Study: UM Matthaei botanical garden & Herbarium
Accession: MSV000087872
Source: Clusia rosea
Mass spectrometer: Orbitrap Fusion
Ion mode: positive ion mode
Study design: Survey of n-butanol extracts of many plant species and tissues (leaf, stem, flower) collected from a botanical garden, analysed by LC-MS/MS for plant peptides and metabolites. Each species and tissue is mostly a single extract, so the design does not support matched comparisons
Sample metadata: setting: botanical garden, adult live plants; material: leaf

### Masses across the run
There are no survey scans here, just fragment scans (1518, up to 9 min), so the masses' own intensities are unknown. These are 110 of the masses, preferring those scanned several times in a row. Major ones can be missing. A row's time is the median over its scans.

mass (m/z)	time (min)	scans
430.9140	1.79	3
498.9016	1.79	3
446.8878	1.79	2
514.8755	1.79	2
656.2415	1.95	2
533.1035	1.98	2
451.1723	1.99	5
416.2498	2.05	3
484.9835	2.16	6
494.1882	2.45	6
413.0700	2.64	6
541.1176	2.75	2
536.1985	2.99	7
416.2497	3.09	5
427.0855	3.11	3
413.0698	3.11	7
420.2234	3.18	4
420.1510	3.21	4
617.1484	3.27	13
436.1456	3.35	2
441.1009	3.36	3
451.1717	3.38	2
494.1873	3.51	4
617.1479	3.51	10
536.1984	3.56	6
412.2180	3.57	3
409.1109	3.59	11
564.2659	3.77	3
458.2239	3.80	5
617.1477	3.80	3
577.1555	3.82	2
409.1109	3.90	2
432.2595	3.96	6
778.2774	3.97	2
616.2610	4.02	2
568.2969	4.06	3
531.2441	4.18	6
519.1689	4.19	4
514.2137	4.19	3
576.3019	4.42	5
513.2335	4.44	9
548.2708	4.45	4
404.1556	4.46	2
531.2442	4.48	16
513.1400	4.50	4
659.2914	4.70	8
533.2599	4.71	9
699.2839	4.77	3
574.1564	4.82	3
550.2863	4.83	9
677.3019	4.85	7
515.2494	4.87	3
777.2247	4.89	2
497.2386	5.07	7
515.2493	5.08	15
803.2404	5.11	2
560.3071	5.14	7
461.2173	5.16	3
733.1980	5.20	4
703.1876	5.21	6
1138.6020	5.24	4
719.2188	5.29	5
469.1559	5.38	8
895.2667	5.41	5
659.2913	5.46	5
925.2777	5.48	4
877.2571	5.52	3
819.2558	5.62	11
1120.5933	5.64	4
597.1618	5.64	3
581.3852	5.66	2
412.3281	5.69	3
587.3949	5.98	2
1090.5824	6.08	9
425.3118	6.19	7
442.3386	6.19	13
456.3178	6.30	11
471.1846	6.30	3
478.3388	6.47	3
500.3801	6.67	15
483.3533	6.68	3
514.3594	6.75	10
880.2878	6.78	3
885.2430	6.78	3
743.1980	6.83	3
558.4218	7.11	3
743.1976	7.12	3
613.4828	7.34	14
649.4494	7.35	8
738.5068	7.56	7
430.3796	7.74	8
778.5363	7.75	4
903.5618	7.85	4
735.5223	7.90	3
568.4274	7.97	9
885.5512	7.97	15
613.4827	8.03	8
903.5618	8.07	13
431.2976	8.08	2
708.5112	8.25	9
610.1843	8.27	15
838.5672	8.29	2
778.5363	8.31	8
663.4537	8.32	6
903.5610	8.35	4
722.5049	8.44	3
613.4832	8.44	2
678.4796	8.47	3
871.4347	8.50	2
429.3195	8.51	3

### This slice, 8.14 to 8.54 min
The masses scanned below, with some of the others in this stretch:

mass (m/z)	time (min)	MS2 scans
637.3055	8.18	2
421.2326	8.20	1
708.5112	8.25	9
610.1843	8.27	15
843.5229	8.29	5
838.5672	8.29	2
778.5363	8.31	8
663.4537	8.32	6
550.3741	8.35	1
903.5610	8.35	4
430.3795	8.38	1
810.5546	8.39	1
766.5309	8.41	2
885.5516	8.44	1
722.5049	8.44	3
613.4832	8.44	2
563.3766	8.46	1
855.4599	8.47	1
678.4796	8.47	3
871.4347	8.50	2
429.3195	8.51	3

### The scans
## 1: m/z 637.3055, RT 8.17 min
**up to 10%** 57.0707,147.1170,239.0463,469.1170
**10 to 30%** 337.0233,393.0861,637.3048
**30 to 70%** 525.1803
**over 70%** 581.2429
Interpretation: Best ion formula, uncertain: C37H41N4O6+. A better scan would help confirm this.

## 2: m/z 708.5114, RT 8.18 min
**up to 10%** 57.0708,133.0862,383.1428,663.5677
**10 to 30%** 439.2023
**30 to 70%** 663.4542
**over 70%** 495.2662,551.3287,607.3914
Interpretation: Mass differences fit C2H7N to 663.4542. Formula candidates: C44H71NO4P+, score 0.15.

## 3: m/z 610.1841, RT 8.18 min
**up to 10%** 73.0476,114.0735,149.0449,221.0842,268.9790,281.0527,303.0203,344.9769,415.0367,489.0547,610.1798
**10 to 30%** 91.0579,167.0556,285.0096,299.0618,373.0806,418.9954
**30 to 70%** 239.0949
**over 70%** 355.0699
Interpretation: Reads as siloxane background ion. (p = 0.95)

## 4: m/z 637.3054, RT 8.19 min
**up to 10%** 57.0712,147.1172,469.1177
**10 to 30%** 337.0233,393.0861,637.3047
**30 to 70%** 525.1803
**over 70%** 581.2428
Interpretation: Best ion formula, uncertain: C37H41N4O6+. A better scan would help confirm this.

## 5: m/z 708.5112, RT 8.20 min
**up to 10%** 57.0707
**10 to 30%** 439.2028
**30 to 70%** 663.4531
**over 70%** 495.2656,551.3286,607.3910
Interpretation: Mass differences fit C2H7N to 663.4531. Formula candidates: C46H66N3O3+, score 0.16.

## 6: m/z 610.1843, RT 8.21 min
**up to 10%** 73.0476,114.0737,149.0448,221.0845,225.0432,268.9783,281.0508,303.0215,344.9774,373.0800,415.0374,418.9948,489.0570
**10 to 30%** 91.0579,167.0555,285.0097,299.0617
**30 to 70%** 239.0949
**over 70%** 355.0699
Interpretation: Reads as siloxane background ion. (p = 0.95)

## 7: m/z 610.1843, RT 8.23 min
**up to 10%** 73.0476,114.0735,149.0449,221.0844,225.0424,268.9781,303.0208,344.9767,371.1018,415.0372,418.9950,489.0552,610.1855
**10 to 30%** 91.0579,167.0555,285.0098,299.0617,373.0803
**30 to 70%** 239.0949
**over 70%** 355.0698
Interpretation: Reads as siloxane background ion. (p = 0.95)

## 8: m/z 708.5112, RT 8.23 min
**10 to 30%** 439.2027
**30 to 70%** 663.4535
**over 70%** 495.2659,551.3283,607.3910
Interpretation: Mass differences fit C2H7N to 663.4535. Formula candidates: C46H66N3O3+, score 0.18.

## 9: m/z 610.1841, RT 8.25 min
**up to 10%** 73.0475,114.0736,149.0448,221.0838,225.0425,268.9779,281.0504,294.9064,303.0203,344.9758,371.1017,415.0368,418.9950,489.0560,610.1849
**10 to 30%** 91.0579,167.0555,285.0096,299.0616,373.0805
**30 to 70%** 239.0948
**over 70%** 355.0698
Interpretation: Reads as siloxane background ion. (p = 0.95)

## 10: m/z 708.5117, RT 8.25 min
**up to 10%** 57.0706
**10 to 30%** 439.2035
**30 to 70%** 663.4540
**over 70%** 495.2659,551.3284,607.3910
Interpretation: Mass differences fit C2H7N to 663.4540. Formula candidates: C44H71NO4P+, score 0.15.

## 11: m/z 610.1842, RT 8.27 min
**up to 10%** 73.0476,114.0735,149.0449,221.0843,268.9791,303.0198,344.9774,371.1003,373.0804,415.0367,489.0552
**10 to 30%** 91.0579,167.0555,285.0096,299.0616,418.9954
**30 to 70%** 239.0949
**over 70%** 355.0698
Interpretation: Reads as siloxane background ion. (p = 0.95)

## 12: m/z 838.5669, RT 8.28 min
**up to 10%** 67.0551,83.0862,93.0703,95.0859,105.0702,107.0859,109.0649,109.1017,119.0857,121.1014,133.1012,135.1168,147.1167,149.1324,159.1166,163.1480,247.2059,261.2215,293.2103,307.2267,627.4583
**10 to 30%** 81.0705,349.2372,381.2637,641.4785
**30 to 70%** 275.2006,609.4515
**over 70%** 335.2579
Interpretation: Small ions: 147.1167 C11H15+, 121.1014 C9H13+, 109.1017 C8H13+, 95.0859 C7H11+, 81.0705 C6H9+.

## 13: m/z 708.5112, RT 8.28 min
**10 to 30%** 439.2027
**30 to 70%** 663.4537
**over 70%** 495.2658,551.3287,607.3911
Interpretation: Mass differences fit C2H7N to 663.4537. Formula candidates: C46H66N3O3+, score 0.09.

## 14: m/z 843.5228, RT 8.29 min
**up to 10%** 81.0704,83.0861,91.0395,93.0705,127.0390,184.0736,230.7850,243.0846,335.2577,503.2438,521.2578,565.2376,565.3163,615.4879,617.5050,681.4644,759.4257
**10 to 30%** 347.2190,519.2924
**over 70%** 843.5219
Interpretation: Best ion formula, uncertain: C46H76NaO12+. (p = 0.76).
Annotated peaks: 843.5219: precursor; 519.2924: C27H44NaO8+; 347.2190: C19H32NaO4+; 91.0395: C3H7O3+

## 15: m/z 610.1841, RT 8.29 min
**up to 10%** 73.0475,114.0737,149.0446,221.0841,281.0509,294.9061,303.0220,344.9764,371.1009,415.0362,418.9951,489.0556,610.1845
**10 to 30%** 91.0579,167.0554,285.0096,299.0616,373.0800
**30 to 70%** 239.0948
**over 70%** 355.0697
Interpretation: Reads as siloxane background ion. (p = 0.95)

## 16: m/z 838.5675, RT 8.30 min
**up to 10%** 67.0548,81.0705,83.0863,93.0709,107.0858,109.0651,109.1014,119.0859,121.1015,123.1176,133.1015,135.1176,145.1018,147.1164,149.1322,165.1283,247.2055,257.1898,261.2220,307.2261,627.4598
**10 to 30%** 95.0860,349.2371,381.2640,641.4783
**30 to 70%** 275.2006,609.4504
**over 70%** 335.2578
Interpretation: Small ions: 147.1164 C11H15+, 121.1015 C9H13+, 109.1014 C8H13+, 107.0858 C8H11+, 95.0860 C7H11+, 81.0705 C6H9+.

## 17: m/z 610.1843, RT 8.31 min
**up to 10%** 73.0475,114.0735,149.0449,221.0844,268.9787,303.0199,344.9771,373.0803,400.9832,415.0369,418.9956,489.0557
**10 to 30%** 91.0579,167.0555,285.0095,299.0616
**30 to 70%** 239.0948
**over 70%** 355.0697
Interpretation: Reads as siloxane background ion. (p = 0.95)

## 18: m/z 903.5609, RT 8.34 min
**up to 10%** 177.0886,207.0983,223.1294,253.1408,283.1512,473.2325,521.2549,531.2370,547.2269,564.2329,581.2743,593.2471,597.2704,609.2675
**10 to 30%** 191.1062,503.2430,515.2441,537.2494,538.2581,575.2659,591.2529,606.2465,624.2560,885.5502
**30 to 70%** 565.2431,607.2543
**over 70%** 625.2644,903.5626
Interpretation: Tentatively C=Cc1c(C)c2cc3nc(c4c5nc(cc6[nH]c(cc1[nH]2)c(C)c6CC)C(C)=C5C(=O)OC4(O)C(=O)OC)C(CCC(=O)OCC=C(C)CCCC(C)CCCC(C)CCCC(C)C)C3C or a related isomer (C55H74N4O7, [M+H]+). (p = 0.59).
Annotated peaks: 903.5626: precursor; 885.5502: C55H73N4O6+ loss of H2O; 625.2644: C35H37N4O7+; 624.2560: C35H36N4O7+•; 607.2543: C35H35N4O6+; 606.2465: C35H34N4O6+•; 581.2743: C34H37N4O5+; 575.2659: C35H35N4O4+; 565.2431: C33H33N4O5+; 538.2581: C34H36NO5+; 537.2494: C32H33N4O4+; 531.2370: C32H35O7+; 223.1294: C8H19N2O5+; 207.0983: C7H15N2O5+; 191.1062: C12H15O2+

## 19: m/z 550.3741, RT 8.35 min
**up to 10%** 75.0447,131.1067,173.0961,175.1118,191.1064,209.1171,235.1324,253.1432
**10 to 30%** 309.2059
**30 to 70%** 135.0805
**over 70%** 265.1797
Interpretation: Tentatively CCCCOCCOCC(O)COc1ccc(C(C)(C)c2ccc(OCC(O)COCCCC)cc2)cc1 (C31H48O7, [M+NH4]+). (p = 0.65). Class: Benzene and substituted derivatives.
Possible structures for C31H48O7 [M+NH4]+ (probability): CCCCOCCOCC(O)COc1ccc(C(C)(C)c2ccc(OCC(O)COCCCC)cc2)cc1 65%; CC(C)COCCOCC(O)COc1ccc(C(C)(C)c2ccc(OCC(O)COCC(C)C)cc2)cc1 (in silico) 3%; other 32%
Annotated peaks: 309.2059: C18H29O4+; 265.1797: C16H25O3+; 173.0961: C12H13O+; 135.0805: C9H11O+; 131.1067: C7H15O2+

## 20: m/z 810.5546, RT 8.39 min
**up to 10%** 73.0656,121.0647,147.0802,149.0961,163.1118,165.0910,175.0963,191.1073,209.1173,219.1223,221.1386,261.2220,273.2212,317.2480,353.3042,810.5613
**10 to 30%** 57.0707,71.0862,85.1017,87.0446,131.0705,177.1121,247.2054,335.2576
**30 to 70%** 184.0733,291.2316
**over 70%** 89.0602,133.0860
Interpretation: Small ions: 149.0961 C10H13O+, 133.0860 C6H13O3+, 131.0705 C6H11O3+, 121.0647 C8H9O+, 89.0602 C4H9O2+, 87.0446 C4H7O2+, 85.1017 C6H13+, 71.0862 C5H11+. Possible markers: 133.0860 (polyethylene glycol unit), 89.0602 (polyethylene glycol unit).

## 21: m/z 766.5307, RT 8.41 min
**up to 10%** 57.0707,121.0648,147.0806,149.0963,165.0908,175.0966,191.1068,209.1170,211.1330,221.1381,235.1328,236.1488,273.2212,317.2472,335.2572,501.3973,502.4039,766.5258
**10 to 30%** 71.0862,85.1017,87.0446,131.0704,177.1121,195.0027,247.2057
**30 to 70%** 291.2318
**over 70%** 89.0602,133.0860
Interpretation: Tentatively CCCCCCCCCc1ccc(OCCOCCOCCOCCOCCOCCOCCOCCOCCOCCOCCOCCO)cc1 or a related isomer (C39H72O13, [M+NH4]+). (p = 0.52).
Possible structures for C39H72O13 [M+NH4]+ (probability): CCCCCCCCCc1ccc(OCCOCCOCCOCCOCCOCCOCCOCCOCCOCCOCCOCCO)cc1 33%; CCCCCCC(C)(C)c1ccc(OCCOCCOCCOCCOCCOCCOCCOCCOCCOCCOCCOCCO)cc1 4%; other 63%
Annotated peaks: 766.5258: precursor; 335.2572: C21H35O3+; 291.2318: C19H31O2+; 273.2212: C19H29O+; 247.2057: C17H27O+; 221.1381: C10H21O5+; 177.1121: C8H17O4+; 175.0966: C8H15O4+; 165.0908: C10H13O2+; 149.0963: C10H13O+; 147.0806: C10H11O+; 133.0860: C6H13O3+; 131.0704: C6H11O3+; 121.0648: C8H9O+; 89.0602: C4H9O2+; 87.0446: C4H7O2+; 85.1017: C6H13+; 71.0862: C5H11+; 57.0707: C4H9+

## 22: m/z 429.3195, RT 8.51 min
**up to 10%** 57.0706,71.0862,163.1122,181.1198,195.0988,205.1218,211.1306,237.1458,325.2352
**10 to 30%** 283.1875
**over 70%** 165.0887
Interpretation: Formula candidates: C22H46NaO6+, score 0.09.

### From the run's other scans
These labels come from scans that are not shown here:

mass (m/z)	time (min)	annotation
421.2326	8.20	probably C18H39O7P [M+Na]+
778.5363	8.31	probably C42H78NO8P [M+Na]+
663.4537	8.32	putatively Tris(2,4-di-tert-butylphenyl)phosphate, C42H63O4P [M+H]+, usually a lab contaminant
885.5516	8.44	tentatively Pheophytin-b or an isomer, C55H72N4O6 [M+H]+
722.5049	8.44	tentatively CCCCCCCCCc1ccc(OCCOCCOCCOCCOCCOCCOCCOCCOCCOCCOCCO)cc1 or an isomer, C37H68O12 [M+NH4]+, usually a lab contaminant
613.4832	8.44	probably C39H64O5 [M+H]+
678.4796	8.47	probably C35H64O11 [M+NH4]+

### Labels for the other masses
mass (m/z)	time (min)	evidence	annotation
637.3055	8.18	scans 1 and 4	tentatively C37H41N4O6+
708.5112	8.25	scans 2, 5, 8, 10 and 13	unlabelled
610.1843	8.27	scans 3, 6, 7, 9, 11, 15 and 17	probably a siloxane background ion
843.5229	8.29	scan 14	tentatively C46H76NaO12+
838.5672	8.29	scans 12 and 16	unlabelled
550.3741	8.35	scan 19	tentatively CCCCOCCOCC(O)COc1ccc(C(C)(C)c2ccc(OCC(O)COCCCC)cc2)cc1, C31H48O7 [M+NH4]+, usually a lab contaminant
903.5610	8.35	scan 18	tentatively C=Cc1c(C)c2cc3nc(c4c5nc(cc6[nH]c(cc1[nH]2)c(C)c6CC)C(C)=C5C(=O)OC4(O)C(=O)OC)C(CCC(=O)OCC=C(C)CCCC(C)CCCC(C)CCCC(C)C)C3C or an isomer, C55H74N4O7 [M+H]+
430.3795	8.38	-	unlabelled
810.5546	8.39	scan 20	unlabelled
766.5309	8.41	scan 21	tentatively CCCCCCCCCc1ccc(OCCOCCOCCOCCOCCOCCOCCOCCOCCOCCOCCOCCO)cc1 or an isomer, C39H72O13 [M+NH4]+, usually a lab contaminant
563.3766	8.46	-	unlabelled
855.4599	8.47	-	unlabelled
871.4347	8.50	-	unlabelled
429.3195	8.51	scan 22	unlabelled